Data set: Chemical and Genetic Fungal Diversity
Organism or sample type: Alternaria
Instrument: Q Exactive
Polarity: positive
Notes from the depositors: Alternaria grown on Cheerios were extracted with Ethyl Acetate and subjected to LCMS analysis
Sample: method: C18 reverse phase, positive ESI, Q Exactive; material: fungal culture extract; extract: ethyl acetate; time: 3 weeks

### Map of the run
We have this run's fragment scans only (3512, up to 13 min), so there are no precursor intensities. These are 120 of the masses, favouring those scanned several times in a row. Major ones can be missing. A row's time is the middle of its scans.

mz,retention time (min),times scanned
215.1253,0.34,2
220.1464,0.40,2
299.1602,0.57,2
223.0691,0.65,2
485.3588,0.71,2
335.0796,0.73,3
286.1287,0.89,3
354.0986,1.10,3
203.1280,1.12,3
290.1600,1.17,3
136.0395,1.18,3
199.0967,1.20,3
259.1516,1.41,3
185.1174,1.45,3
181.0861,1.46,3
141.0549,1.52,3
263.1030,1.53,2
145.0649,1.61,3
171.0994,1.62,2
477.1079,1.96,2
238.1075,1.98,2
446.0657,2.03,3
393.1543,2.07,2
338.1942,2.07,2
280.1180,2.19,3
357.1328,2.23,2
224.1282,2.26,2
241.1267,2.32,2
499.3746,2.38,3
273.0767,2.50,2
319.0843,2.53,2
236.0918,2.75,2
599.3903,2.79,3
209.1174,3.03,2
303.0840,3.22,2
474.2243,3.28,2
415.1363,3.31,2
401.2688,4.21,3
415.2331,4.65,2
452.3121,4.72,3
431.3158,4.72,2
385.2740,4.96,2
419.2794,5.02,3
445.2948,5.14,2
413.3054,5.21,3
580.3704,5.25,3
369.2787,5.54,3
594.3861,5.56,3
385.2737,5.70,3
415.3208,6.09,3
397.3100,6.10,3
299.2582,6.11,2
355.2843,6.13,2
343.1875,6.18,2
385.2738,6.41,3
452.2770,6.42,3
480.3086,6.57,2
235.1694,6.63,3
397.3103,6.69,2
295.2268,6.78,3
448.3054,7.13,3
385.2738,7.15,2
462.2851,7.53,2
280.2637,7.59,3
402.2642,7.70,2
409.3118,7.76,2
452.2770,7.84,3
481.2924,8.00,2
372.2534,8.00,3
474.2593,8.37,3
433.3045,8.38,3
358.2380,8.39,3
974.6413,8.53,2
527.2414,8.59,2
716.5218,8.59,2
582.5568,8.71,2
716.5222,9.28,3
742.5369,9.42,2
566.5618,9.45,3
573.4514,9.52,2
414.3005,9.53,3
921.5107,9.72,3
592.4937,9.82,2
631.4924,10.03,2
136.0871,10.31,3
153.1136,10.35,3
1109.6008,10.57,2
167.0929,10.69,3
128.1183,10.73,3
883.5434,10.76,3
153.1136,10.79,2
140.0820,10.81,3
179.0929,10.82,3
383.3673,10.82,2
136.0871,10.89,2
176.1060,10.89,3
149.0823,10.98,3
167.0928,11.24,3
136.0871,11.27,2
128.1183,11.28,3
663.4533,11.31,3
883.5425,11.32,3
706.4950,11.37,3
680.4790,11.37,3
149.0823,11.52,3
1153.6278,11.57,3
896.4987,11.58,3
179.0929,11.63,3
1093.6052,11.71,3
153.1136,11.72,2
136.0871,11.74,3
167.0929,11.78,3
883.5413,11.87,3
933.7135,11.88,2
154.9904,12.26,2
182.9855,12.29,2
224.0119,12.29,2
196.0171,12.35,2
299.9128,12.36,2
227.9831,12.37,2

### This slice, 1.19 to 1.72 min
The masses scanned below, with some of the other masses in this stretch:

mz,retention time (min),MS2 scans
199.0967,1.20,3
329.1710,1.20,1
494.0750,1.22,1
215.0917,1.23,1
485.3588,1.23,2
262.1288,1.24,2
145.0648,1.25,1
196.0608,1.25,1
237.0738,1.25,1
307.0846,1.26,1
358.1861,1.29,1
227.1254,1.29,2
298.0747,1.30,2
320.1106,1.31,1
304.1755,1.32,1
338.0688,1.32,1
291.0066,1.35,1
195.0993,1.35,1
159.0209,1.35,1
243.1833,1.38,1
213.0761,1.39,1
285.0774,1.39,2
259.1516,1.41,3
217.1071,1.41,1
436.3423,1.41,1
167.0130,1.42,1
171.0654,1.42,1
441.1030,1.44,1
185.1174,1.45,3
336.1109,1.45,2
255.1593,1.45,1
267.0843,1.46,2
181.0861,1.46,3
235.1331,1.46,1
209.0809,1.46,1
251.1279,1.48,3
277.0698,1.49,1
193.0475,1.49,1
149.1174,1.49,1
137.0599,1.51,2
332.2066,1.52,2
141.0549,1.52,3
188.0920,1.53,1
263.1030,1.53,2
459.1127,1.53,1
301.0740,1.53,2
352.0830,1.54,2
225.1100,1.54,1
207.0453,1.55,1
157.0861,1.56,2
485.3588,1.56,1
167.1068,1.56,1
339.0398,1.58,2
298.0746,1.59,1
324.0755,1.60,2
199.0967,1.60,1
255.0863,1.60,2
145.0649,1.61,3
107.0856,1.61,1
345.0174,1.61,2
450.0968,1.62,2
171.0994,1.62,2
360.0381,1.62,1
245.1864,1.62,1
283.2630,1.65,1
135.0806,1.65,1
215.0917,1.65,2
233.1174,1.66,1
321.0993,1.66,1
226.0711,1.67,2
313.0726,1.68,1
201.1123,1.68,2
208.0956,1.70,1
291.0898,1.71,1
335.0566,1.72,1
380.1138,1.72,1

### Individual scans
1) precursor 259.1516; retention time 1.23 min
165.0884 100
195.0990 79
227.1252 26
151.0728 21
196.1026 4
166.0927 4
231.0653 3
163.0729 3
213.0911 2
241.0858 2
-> C9H19N6O3+; most likely C9H18N6O3 as [M+H]+. No structure assigned. Class: Triazines.
Peak formulas, by exact mass: 165.0884 = C6H9N6+; 195.0990 = C7H11N6O+; 227.1252 = C8H15N6O2+ loss of CH4O
Possible structures for C9H18N6O3 [M+H]+ (probability): COCNc1nc(NCOC)nc(NCOC)n1: 45%; COCNc1nc(N)nc(N(COC)COC)n1: 24%; something else: 31%

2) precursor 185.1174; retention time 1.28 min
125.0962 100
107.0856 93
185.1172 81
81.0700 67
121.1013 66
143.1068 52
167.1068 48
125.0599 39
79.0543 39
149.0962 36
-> The ion is C10H17O3+.
Peak formulas, by exact mass: 79.0543 = C6H7+; 81.0700 = C6H9+; 107.0856 = C8H11+ loss of C2H6O3; 121.1013 = C9H13+ loss of CH2O2 + H2O; 125.0599 = C7H9O2+ loss of C3H8O; 125.0962 = C8H13O+ loss of C2H4O2; 143.1068 = C8H15O2+ loss of C2H2O; 149.0962 = C10H13O+ loss of 2 H2O; 167.1068 = C10H15O2+ loss of H2O; 185.1172 = C10H17O3+ precursor

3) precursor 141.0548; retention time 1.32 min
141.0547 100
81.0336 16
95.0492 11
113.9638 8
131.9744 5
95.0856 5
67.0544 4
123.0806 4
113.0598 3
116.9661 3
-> C7H9O3+; most likely C7H8O3 as [M+H]+. No structure assigned.
Peak formulas, by exact mass: 67.0544 = C5H7+ loss of C2H2O3; 81.0336 = C5H5O+ loss of C2H4O2; 95.0492 = C6H7O+ loss of CH2O2; 113.0598 = C6H9O2+ loss of CO; 141.0547 = C7H9O3+ precursor

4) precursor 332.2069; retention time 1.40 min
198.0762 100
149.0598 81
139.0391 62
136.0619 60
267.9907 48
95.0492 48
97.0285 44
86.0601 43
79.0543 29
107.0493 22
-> The ion is C16H30NO6+. A better scan would help confirm this.
Peak formulas, by exact mass: 79.0543 = C6H7+; 95.0492 = C6H7O+; 97.0285 = C5H5O2+; 107.0493 = C7H7O+; 139.0391 = C7H7O3+; 149.0598 = C9H9O2+

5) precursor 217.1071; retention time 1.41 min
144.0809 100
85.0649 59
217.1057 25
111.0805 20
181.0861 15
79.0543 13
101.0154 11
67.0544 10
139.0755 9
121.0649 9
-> C10H17O5+; most likely C10H16O5 as [M+H]+. No structure assigned.
Peak formulas, by exact mass: 67.0544 = C5H7+; 79.0543 = C6H7+; 85.0649 = C5H9O+; 111.0805 = C7H11O+; 121.0649 = C8H9O+; 139.0755 = C8H11O2+ loss of C2H6O3; 181.0861 = C10H13O3+ loss of 2 H2O; 217.1057 = C10H17O5+ precursor

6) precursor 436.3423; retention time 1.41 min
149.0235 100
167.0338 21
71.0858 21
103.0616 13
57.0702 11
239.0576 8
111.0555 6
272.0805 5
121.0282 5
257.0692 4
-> C26H46NO4+; most likely C26H42O4 as [M+NH4]+. No structure assigned. Class: Benzene and substituted derivatives.
Peak formulas, by exact mass: 57.0702 = C4H9+; 71.0858 = C5H11+; 121.0282 = C7H5O2+; 149.0235 = C8H5O3+; 167.0338 = C8H7O4+
Possible structures for C26H42O4 [M+NH4]+ (probability): Dinonyl phthalate, CCCCCCCCCOC(=O)c1ccccc1C(=O)OCCCCCCCCC: 13%; Di(2,6-dimethyl-4-heptyl) phthalate, CC(C)CC(CC(C)C)OC(=O)c1ccccc1C(=O)OC(CC(C)C)CC(C)C: 4%; something else: 83%

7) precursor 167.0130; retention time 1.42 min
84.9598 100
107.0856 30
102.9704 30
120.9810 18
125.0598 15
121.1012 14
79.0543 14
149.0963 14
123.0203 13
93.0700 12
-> Probably not a sample metabolite as such: calcium adduct ion, CaC5H7N2O2+. A better scan would help confirm this.

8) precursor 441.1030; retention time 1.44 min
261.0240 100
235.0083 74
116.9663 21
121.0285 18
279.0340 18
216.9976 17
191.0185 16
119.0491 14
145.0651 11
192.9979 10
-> Likely metal adduct ion.

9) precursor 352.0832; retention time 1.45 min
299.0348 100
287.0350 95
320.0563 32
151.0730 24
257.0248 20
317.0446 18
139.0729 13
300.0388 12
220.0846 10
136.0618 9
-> [M+NH4]+ of C13H16Cl2N2O4; best candidate, uncertain: CC(=O)Nc1ccc(C(O)C(CO)NC(=O)C(Cl)Cl)cc1. A better scan would help confirm this.
Peak formulas, by exact mass: 220.0846 = C8H15ClN3O2+; 257.0248 = C11H11Cl2N2O+; 287.0350 = C12H13Cl2N2O2+; 299.0348 = C13H13Cl2N2O2+ loss of 2 H2O + NH3; 317.0446 = C13H15Cl2N2O3+ loss of H2O + NH3; 320.0563 = C12H16Cl2N3O3+ loss of CH4O
Possible structures for C13H16Cl2N2O4 [M+NH4]+ (probability): CC(=O)Nc1ccc(C(O)C(CO)NC(=O)C(Cl)Cl)cc1: 54%; something else: 46%

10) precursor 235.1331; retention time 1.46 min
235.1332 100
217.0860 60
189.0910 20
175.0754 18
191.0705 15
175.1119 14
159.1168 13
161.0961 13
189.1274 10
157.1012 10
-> The ion is C14H19O3+. Class: Pyrans.
Peak formulas, by exact mass: 157.1012 = C12H13+ loss of C2H6O3; 159.1168 = C12H15+ loss of C2H4O3; 161.0961 = C11H13O+ loss of C3H6O2; 175.0754 = C11H11O2+ loss of C3H8O; 175.1119 = C12H15O+ loss of C2H4O2; 189.0910 = C12H13O2+ loss of C2H6O; 189.1274 = C13H17O+ loss of CH2O2; 191.0705 = C11H11O3+ loss of C3H8; 235.1332 = C14H19O3+ precursor
Possible structures for C14H18O3 [M+H]+ (probability): Phomenin B, CC=C(C)C=C(C)c1cc(OC)c(C)c(=O)o1: 10%; CC=C(C)C=C(C)c1oc(=O)cc(OC)c1C: 7%; something else: 83%

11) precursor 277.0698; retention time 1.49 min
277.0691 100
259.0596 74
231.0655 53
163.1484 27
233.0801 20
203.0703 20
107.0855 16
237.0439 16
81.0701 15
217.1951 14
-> Losses from the precursor: H2O to 259.0596, CO2 to 233.0801, CH2O2 to 231.0655, C2H2O3 to 203.0703. Small ions: 107.0855 C8H11+, 81.0701 C6H9+.

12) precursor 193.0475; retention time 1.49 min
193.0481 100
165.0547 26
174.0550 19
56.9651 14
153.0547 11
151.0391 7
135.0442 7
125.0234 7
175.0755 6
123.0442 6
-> Ion formula probably C8H10NaO4+. Another ion of the same compound would help confirm this.

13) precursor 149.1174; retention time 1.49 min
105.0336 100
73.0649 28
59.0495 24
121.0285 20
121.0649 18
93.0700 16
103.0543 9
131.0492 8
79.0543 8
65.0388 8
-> C7H17O3+; most likely C7H16O3 as [M+H]+. No structure assigned.

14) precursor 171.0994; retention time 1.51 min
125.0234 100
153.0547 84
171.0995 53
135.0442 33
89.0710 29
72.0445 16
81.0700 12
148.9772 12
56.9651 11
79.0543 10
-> No annotation.

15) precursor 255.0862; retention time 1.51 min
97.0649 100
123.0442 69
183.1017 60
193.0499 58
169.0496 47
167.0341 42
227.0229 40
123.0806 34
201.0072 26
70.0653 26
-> Losses from the precursor: C5H8O4 to 123.0442. Small ions: 169.0496 C8H9O4+, 123.0806 C8H11O+, 123.0442 C7H7O2+, 97.0649 C6H9O+, 70.0653 C4H8N+. Commonly read as 70.0653 (proline immonium), though other structures fit.

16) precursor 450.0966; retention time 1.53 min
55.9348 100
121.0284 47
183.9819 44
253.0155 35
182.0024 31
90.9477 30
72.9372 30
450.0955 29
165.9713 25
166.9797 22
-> Unknown.

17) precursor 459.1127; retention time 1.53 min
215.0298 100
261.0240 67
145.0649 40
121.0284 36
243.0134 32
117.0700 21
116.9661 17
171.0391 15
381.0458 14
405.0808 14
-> Probably not a sample metabolite as such: calcium adduct ion, CaC14H26N3O10Na+.

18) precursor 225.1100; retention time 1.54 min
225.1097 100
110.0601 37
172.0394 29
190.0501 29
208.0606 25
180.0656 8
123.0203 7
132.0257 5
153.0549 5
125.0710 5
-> Ion formula probably C10H18NaO4+. Another ion of the same compound would help confirm this. Much of the strong signal is not assigned to this ion.

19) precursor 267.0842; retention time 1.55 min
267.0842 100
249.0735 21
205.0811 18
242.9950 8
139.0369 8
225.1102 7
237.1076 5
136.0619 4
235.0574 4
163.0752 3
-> C11H16NaO6+; most likely C11H16O6 as [M+Na]+. No structure assigned.

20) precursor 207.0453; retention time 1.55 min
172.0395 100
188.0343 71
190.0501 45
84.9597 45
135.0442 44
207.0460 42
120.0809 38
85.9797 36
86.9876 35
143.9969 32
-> Probably not a sample metabolite as such: calcium adduct ion, CaC5H14N3OCl+.

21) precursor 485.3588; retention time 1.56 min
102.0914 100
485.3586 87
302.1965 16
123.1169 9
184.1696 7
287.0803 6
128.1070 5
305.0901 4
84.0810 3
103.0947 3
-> Likely CC1(C)CC(OC(=O)CCC(=O)OC2CC(C)(C)N(CCO)C(C)(C)C2)CC(C)(C)N1CCO (C26H48N2O6, [M+H]+).
Peak formulas, by exact mass: 102.0914 = C5H12NO+; 123.1169 = C9H15+; 128.1070 = C7H14NO+; 184.1696 = C11H22NO+ (*C1CC(C)(C)N(CCO)C(C)(C)C1); 302.1965 = C15H28NO5+ (*OC(=O)CCC(=O)OC1CC(C)(C)N(CCO)C(C)(C)C1); 485.3586 = C26H49N2O6+ precursor
Possible structures for C26H48N2O6 [M+H]+ (probability): CC1(C)CC(OC(=O)CCC(=O)OC2CC(C)(C)N(CCO)C(C)(C)C2)CC(C)(C)N1CCO: 72%; CCON1C(C)(C)CC(OC(=O)CCC(=O)OC2CC(C)(C)N(OCC)C(C)(C)C2)CC1(C)C: 4%; something else: 24%

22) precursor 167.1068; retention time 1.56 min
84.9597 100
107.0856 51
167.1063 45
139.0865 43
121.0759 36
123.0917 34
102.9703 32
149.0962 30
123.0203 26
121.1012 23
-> The ion is C10H15O2+. Much of the strong signal is not assigned to this ion.

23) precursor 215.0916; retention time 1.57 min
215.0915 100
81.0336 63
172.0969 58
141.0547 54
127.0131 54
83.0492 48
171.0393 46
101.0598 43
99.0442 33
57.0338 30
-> C10H15O5+; most likely C10H14O5 as [M+H]+. No structure assigned.
Peak formulas, by exact mass: 57.0338 = C3H5O+; 81.0336 = C5H5O+; 83.0492 = C5H7O+; 99.0442 = C5H7O2+; 101.0598 = C5H9O2+; 141.0547 = C7H9O3+ loss of C3H6O2; 215.0915 = C10H15O5+ precursor

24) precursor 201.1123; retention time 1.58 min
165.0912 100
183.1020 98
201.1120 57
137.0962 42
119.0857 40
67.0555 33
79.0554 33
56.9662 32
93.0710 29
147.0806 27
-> C10H17O4+; most likely C10H16O4 as [M+H]+. No structure assigned.
Peak formulas, by exact mass: 119.0857 = C9H11+; 137.0962 = C9H13O+ loss of CH2O2 + H2O; 147.0806 = C10H11O+ loss of 3 H2O; 165.0912 = C10H13O2+ loss of 2 H2O; 183.1020 = C10H15O3+ loss of H2O; 201.1120 = C10H17O4+ precursor

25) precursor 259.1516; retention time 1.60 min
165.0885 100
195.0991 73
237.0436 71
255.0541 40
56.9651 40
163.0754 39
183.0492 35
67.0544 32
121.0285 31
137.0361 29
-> C9H19N6O3+; most likely C9H18N6O3 as [M+H]+. No structure assigned.

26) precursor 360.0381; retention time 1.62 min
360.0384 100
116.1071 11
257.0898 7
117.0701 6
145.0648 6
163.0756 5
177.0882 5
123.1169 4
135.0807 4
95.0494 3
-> Formula candidates: C12H17ClNNaO6P+ 0.13. Small ions: 135.0807 C9H11O+, 123.1169 C9H15+, 117.0701 C9H9+, 116.1071 C6H14NO+, 95.0494 C6H7O+.

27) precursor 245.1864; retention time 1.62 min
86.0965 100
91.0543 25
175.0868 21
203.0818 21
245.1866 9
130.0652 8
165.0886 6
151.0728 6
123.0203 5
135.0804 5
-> C12H25N2O3+; most likely C12H24N2O3 as [M+H]+. No structure assigned. Class: Carboxylic acids and derivatives.
Peak formulas, by exact mass: 86.0965 = C5H12N+; 91.0543 = C7H7+; 130.0652 = C9H8N+; 135.0804 = C9H11O+; 245.1866 = C12H25N2O3+ precursor
Possible structures for C12H24N2O3 [M+H]+ (probability): Isoleucylisoleucine, CCC(C)C(N)C(=O)NC(C(=O)O)C(C)CC: 9%; H-Leu-Ile-OH, CCC(C)C(NC(=O)C(N)CC(C)C)C(=O)O: 8%; Leucylleucine, CC(C)CC(N)C(=O)NC(CC(C)C)C(=O)O: 7%; H-Ile-Leu-OH, CCC(C)C(N)C(=O)NC(CC(C)C)C(=O)O: 5%; something else: 71%

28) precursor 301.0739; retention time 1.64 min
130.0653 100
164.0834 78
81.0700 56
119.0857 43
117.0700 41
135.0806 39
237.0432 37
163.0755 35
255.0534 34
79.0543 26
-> Formula candidates: C16H14ClN2O2+ 0.61. If right, neutral C16H13ClN2O2, [M+H]+. Assuming C16H14ClN2O2+: fragments: 237.0432 C11H10ClN2O2+, 163.0755 C10H11O2+, 135.0806 C9H11O+, 130.0653 C9H8N+, 119.0857 C9H11+, 117.0700 C9H9+, 81.0700 C6H9+, 79.0543 C6H7+.

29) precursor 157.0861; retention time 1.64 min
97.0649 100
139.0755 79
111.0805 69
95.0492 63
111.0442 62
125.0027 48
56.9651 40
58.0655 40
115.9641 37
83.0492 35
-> Losses from the precursor: H2O to 139.0755, CH2O2 to 111.0805, C2H6O to 111.0442, C2H4O2 to 97.0649. Small ions: 111.0805 C7H11O+, 111.0442 C6H7O2+, 97.0649 C6H9O+, 95.0492 C6H7O+, 83.0492 C5H7O+.

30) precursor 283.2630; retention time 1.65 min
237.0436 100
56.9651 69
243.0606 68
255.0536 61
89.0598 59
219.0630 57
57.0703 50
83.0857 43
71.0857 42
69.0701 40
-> The ion is C18H35O2+.

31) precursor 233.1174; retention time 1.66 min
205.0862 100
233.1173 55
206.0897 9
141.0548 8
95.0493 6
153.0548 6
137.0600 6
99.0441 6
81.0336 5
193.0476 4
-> The ion is C14H17O3+.
Peak formulas, by exact mass: 81.0336 = C5H5O+; 95.0493 = C6H7O+; 99.0441 = C5H7O2+; 137.0600 = C8H9O2+ loss of C6H8O; 141.0548 = C7H9O3+ loss of C7H8; 153.0548 = C8H9O3+ loss of C6H8; 205.0862 = C12H13O3+ loss of C2H4; 233.1173 = C14H17O3+ precursor

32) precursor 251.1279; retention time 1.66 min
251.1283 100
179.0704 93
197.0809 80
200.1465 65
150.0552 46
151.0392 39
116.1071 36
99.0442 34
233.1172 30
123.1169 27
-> C14H19O4+; most likely C14H18O4 as [M+H]+. No structure assigned.
Peak formulas, by exact mass: 99.0442 = C5H7O2+; 123.1169 = C9H15+; 151.0392 = C8H7O3+; 179.0704 = C10H11O3+ loss of C4H8O; 197.0809 = C10H13O4+ loss of C4H6; 233.1172 = C14H17O3+ loss of H2O; 251.1283 = C14H19O4+ precursor

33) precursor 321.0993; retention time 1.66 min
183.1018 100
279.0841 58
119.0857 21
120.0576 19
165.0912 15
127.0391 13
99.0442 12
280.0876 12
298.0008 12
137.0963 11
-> Small ions: 165.0912 C10H13O2+, 137.0963 C9H13O+, 127.0391 C6H7O3+, 119.0857 C9H11+, 99.0442 C5H7O2+.

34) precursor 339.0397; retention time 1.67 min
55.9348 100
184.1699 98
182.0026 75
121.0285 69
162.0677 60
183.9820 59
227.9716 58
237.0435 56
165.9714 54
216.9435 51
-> Probably not a sample metabolite as such: iron adduct ion, FeC13H17NO6+.

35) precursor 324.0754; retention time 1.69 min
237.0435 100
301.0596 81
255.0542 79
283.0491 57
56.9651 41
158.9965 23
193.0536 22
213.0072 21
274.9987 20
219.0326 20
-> Likely metal adduct ion.

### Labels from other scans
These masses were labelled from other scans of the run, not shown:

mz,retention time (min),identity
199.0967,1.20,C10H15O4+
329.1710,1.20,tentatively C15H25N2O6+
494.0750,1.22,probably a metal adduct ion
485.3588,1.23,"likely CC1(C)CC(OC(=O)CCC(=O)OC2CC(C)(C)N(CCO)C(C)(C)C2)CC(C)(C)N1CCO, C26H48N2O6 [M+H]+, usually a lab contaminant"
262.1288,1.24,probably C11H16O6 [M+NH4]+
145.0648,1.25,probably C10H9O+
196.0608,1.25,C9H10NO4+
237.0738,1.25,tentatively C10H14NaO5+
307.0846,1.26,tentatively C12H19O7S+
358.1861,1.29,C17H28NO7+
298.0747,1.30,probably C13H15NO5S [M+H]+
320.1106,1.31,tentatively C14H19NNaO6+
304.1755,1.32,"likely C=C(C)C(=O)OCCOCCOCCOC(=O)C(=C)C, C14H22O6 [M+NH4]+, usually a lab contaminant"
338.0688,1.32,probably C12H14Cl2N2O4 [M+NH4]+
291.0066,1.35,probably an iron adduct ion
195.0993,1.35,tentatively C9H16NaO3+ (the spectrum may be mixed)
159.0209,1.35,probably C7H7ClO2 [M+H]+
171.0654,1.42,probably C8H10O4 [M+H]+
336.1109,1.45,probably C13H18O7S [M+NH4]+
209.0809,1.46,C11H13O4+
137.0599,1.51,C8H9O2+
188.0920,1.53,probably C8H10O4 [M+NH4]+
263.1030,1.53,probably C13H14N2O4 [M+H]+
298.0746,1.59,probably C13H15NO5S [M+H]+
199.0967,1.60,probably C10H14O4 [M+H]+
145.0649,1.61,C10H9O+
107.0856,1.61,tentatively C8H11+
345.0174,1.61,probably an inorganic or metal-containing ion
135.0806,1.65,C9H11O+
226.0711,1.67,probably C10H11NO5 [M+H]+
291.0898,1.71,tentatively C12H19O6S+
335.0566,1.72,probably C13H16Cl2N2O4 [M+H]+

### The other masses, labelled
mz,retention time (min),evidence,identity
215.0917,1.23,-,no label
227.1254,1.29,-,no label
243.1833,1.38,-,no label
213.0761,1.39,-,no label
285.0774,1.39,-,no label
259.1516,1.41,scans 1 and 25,probably C9H18N6O3 [M+H]+
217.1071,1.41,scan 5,probably C10H16O5 [M+H]+
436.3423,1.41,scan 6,probably C26H42O4 [M+NH4]+
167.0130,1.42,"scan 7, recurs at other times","probably a calcium adduct ion (perhaps background, or a peak's tail)"
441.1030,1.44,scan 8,probably a metal adduct ion
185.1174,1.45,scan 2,C10H17O3+
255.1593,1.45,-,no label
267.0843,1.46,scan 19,probably C11H16O6 [M+Na]+
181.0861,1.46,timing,probably [M+H-2H2O]+ of the molecule that gives 217.1071 (C10H16O5)
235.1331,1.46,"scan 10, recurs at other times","C14H19O3+ (perhaps background, or a peak's tail)"
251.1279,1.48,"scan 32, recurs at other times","probably C14H18O4 [M+H]+ (perhaps background, or a peak's tail)"
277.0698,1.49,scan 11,no label
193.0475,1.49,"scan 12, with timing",probably [M+Na]+ of the molecule that gives 171.0654 (C8H10O4)
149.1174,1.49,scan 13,probably C7H16O3 [M+H]+
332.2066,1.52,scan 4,probably C16H30NO6+
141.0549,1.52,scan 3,probably C7H8O3 [M+H]+
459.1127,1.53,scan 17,probably a calcium adduct ion
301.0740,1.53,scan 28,no label
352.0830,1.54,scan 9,"tentatively CC(=O)Nc1ccc(C(O)C(CO)NC(=O)C(Cl)Cl)cc1, C13H16Cl2N2O4 [M+NH4]+"
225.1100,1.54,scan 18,tentatively C10H18NaO4+ (the spectrum may be mixed)
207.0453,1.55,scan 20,probably a calcium adduct ion
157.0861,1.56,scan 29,no label
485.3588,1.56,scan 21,"likely CC1(C)CC(OC(=O)CCC(=O)OC2CC(C)(C)N(CCO)C(C)(C)C2)CC(C)(C)N1CCO, C26H48N2O6 [M+H]+, usually a lab contaminant"
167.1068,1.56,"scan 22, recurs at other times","probably C10H15O2+ (the spectrum may be mixed) (perhaps background, or a peak's tail)"
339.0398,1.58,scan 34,probably an iron adduct ion
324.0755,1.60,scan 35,probably a metal adduct ion
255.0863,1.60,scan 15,no label
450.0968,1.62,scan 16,no label
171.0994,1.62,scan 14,no label
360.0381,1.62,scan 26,no label
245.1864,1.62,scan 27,probably C12H24N2O3 [M+H]+
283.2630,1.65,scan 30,probably C18H35O2+
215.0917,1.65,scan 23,probably C10H14O5 [M+H]+
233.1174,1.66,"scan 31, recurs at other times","C14H17O3+ (perhaps background, or a peak's tail)"
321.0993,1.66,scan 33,no label
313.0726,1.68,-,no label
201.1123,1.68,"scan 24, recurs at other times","probably C10H16O4 [M+H]+ (perhaps background, or a peak's tail)"
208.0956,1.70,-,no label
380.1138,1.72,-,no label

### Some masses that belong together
- At 1.41 min, 2 masses probably come from one molecule, C10H16O5: 217.1071 [M+H]+ and 181.0861 [M+H-2H2O]+.
- At 1.42 min, 2 masses probably come from one molecule, C8H10O4: 171.0654 [M+H]+ and 193.0475 [M+Na]+.